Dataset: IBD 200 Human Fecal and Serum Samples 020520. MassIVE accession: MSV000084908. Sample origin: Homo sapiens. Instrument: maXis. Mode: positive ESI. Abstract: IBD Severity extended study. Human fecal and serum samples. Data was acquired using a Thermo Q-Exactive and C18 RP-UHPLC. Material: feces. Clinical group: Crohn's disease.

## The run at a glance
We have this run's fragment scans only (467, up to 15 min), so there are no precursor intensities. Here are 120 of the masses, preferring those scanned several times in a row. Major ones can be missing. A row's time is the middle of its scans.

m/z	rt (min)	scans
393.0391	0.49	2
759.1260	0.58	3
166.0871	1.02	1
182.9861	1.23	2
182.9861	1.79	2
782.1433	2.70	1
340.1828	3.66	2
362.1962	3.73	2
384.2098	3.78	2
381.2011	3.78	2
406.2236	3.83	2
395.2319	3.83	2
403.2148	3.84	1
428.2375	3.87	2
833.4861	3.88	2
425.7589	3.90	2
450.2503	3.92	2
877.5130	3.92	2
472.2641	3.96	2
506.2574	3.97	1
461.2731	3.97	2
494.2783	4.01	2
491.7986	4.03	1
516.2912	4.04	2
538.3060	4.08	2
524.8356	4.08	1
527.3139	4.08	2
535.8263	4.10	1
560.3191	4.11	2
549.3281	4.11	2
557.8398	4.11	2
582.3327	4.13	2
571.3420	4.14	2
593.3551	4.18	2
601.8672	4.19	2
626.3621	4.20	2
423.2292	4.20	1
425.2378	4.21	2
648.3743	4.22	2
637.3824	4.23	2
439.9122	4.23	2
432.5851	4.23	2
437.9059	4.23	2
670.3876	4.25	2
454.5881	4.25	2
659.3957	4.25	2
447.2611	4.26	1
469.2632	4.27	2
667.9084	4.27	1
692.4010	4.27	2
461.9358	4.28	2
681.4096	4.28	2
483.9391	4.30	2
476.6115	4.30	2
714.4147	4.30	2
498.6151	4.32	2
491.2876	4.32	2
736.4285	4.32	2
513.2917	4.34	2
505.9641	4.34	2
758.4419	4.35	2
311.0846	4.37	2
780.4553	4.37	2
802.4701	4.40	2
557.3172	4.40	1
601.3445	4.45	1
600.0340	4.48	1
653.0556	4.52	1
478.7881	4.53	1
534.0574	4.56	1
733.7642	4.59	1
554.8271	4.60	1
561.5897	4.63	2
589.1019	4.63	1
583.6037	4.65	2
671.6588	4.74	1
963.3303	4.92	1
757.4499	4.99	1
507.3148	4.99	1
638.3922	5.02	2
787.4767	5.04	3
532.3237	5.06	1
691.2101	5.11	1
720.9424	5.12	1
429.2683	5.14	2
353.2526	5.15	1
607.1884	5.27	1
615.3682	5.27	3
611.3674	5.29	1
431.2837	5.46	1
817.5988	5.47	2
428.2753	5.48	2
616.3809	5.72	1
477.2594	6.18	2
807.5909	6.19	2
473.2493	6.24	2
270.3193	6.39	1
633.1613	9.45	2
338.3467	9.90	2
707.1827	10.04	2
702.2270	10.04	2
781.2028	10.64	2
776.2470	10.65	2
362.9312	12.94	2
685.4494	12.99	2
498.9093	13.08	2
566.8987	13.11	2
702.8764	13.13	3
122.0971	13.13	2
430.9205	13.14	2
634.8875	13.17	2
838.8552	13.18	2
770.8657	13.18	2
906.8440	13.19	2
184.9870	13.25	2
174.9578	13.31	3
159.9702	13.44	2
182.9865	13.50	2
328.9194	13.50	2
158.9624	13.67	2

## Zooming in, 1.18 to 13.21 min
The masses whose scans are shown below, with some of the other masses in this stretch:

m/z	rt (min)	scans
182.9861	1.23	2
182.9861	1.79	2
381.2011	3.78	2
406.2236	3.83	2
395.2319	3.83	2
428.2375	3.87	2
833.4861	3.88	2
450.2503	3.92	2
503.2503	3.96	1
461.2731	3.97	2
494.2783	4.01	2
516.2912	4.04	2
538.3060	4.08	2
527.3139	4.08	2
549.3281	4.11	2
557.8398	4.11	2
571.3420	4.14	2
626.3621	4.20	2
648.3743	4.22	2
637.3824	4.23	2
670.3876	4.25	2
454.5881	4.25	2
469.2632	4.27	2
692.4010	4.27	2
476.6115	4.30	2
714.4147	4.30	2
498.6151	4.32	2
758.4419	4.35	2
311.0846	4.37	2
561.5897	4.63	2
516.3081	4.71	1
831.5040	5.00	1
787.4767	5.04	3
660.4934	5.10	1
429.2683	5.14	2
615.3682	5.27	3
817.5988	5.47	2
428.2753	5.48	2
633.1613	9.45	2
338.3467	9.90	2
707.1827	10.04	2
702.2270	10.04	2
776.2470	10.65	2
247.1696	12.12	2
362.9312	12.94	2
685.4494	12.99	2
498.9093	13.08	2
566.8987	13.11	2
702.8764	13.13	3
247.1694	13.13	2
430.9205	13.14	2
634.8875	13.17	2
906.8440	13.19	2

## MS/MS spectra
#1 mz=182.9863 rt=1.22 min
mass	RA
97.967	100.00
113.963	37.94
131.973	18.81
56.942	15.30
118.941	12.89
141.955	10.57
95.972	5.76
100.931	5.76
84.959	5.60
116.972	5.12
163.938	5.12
Reads as inorganic or metal-containing ion.

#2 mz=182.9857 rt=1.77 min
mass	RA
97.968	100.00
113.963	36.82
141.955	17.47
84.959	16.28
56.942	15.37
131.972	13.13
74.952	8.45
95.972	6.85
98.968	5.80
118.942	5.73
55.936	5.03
Reads as inorganic or metal-containing ion.

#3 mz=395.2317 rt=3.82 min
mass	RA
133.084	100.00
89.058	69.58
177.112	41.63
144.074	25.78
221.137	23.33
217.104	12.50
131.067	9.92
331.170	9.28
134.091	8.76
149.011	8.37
Reads as magnesium adduct ion (MgC18H33N3O5+).

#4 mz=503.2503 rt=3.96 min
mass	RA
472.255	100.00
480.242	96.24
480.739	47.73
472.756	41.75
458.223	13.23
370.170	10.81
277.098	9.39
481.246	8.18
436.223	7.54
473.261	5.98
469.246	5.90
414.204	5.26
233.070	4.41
Tentative composition C25H35N4O7+. A better scan would help confirm this. Much of the strong signal is not assigned to this ion.

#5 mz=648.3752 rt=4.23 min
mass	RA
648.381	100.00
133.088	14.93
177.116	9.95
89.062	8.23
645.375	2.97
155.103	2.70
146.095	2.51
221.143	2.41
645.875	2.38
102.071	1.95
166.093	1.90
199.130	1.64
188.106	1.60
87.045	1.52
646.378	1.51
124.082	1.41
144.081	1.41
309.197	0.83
Tentative composition C28H58NO15+. The call may need more than this one scan.
Peak assignments: 87.045 C4H7O2+

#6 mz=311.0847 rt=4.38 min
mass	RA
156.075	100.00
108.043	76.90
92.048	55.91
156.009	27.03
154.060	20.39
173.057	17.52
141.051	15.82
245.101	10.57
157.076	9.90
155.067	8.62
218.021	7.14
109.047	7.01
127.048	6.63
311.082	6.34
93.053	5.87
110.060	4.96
Likely Sulfadimethoxine, COc1cc(NS(=O)(=O)c2ccc(N)cc2)nc(OC)n1 (C12H14N4O4S, [M+H]+). Class: Benzene and substituted derivatives.
Candidates for C12H14N4O4S [M+H]+, with the chance of each: Sulfadimethoxine, COc1cc(NS(=O)(=O)c2ccc(N)cc2)nc(OC)n1 0.77 | sulphamoprine, COc1cc(OC)nc(NS(=O)(=O)c2ccc(N)cc2)n1 0.09 | Sulfadoxine, COc1ncnc(NS(=O)(=O)c2ccc(N)cc2)c1OC 0.05 | something else 0.09
Peak assignments: 92.048 C6H6N+ (*c1ccc(N)cc1) | 110.060 C6H8NO+ | 154.060 C6H8N3O2+ (*Nc1cc(OC)nc(OC)n1) | 156.075 C6H10N3O2+ (*Nc1cc(OC)nc(OC)n1) | 173.057 C6H9N2O4+ (loss of C6H6N2S) | 245.101 C12H13N4O2+ (loss of H2O2S) | 311.082 precursor

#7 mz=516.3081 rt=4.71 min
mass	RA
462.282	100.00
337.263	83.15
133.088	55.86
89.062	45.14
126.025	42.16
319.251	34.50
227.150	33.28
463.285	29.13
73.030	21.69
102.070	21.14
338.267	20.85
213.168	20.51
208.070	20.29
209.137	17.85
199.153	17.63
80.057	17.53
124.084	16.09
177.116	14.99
Tentative composition C26H47NO7P+.

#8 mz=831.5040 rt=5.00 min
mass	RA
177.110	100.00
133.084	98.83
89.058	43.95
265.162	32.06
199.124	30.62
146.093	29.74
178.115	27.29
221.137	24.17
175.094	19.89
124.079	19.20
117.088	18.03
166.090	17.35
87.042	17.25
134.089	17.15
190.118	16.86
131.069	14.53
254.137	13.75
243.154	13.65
[2M+Na]+ of C24H36O5; a weak lead is 3a-7,12-diketo-cholanic-acid, CC(CCC(=O)O)C1CCC2C3C(=O)CC4CC(O)CCC4(C)C3CC(=O)C12C or something close to it. This ion alone may not settle the call.
Peak assignments: 131.069 C6H11O3+ | 243.154 C11H24NaO4+ | 265.162 C12H25O6+

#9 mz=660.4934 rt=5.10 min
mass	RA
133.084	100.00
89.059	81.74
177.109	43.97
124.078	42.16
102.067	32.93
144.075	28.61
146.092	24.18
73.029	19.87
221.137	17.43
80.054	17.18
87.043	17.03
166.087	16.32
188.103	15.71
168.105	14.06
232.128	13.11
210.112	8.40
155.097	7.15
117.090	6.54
Tentative composition C32H70NO12+.
Candidates for C32H66O12 [M+NH4]+, with the chance of each: CCCCCCCCCCOCCOCCOCCOCCOCCOCCOCCOCCOCCOCCOCCO 0.21 | something else 0.79
Peak assignments: 73.029 C3H5O2+ | 87.043 C4H7O2+ | 89.059 C4H9O2+ | 117.090 C6H13O2+ | 210.112 C11H16NO3+

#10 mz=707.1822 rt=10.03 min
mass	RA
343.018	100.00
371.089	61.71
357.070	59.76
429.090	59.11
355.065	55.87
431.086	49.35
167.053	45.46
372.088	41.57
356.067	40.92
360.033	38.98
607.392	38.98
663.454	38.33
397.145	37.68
Tentative composition C30H36NaO18+. This ion alone may not settle the call.

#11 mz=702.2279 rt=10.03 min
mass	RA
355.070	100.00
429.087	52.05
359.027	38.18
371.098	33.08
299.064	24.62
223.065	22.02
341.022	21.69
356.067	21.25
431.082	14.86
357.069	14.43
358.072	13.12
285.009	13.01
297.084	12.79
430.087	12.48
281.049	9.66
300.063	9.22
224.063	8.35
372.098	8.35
Reads as siloxane background ion.

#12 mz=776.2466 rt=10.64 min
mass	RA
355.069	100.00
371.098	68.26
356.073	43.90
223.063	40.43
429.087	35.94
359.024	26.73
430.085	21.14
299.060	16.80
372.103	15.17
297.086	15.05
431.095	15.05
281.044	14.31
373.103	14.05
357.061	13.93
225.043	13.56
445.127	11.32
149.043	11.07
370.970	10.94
Reads as siloxane background ion.

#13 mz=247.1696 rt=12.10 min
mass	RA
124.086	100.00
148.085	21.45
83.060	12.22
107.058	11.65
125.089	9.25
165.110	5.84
Tentative composition C12H19N6+.
Peak assignments: 83.060 C4H7N2+ (loss of C8H12N4) | 148.085 C8H10N3+ (loss of C4H9N3)

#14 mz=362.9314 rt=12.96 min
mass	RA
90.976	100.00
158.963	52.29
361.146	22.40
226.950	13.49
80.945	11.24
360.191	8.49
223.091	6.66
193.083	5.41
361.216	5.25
Reads as inorganic or metal-containing ion.

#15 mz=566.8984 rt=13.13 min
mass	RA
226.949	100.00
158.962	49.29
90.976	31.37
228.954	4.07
Reads as inorganic or metal-containing ion.

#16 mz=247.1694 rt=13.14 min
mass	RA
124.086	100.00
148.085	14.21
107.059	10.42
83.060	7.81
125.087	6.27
Tentative composition C12H19N6+.
Peak assignments: 83.060 C4H7N2+ (loss of C8H12N4) | 107.059 C6H7N2+ (loss of C6H12N4)

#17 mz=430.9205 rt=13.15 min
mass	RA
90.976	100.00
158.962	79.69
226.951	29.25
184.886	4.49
Reads as salt cluster ion (C6H6O12Na7+).

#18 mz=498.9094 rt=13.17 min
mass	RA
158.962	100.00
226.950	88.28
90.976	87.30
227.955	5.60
Reads as salt cluster ion (C7H3O10F6Na6+).

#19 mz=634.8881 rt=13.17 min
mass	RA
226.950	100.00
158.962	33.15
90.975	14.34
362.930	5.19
Reads as inorganic or metal-containing ion.

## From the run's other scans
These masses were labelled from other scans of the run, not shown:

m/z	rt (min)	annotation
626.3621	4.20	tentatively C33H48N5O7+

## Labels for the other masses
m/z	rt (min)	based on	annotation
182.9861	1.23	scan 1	probably an inorganic or metal-containing ion
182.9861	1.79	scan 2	probably an inorganic or metal-containing ion
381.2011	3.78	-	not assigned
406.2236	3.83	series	probably an ethoxylated polymer, one of a series 44.026 Da apart in neutral mass
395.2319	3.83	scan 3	probably a magnesium adduct ion
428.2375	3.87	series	probably an ethoxylated polymer, one of a series 44.026 Da apart in neutral mass
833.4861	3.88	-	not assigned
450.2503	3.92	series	probably an ethoxylated polymer, one of a series 44.026 Da apart in neutral mass
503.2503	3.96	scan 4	tentatively C25H35N4O7+ (the spectrum may be mixed)
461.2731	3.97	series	probably an ethoxylated polymer, one of a series 44.026 Da apart in neutral mass
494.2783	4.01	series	probably an ethoxylated polymer, one of a series 44.026 Da apart in neutral mass
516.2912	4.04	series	probably an ethoxylated polymer, one of a series 44.026 Da apart in neutral mass
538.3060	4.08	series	probably an ethoxylated polymer, one of a series 44.026 Da apart in neutral mass
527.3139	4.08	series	probably an ethoxylated polymer, one of a series 44.026 Da apart in neutral mass
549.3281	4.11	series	probably an ethoxylated polymer, one of a series 44.026 Da apart in neutral mass
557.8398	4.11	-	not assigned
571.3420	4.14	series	probably an ethoxylated polymer, one of a series 44.026 Da apart in neutral mass
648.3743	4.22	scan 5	tentatively C28H58NO15+, in a PEG-type series, so probably a contaminant
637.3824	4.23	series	probably an ethoxylated polymer, one of a series 44.026 Da apart in neutral mass
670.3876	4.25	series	probably an ethoxylated polymer, one of a series 44.026 Da apart in neutral mass
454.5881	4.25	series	probably an ethoxylated polymer, one of a series 44.026 Da apart in neutral mass
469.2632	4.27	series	probably an ethoxylated polymer, one of a series 44.026 Da apart in neutral mass
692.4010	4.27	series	probably an ethoxylated polymer, one of a series 44.026 Da apart in neutral mass
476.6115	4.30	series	probably an ethoxylated polymer, one of a series 44.026 Da apart in neutral mass
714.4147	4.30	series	probably an ethoxylated polymer, one of a series 44.026 Da apart in neutral mass
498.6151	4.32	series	probably an ethoxylated polymer, one of a series 44.026 Da apart in neutral mass
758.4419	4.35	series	probably an ethoxylated polymer, one of a series 44.026 Da apart in neutral mass
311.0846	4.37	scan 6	likely Sulfadimethoxine, C12H14N4O4S [M+H]+, often an added standard
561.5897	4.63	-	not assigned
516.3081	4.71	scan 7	tentatively C26H47NO7P+
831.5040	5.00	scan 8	tentatively 3a-7,12-diketo-cholanic-acid or an isomer, C24H36O5 [2M+Na]+
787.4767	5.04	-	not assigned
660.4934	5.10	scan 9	tentatively C32H70NO12+
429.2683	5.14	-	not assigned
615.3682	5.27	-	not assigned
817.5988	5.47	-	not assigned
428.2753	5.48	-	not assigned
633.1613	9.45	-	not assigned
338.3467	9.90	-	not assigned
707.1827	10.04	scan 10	tentatively C30H36NaO18+
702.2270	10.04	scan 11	probably a siloxane background ion
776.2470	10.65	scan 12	probably a siloxane background ion
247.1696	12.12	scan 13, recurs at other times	tentatively C12H19N6+ (perhaps background, or a peak's tail)
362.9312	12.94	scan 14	probably an inorganic or metal-containing ion
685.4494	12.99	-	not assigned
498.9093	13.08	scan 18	probably a salt cluster ion
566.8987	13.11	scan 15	probably an inorganic or metal-containing ion
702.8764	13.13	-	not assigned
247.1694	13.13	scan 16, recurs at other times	tentatively C12H19N6+ (perhaps background, or a peak's tail)
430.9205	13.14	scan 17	probably a salt cluster ion
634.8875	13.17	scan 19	probably an inorganic or metal-containing ion
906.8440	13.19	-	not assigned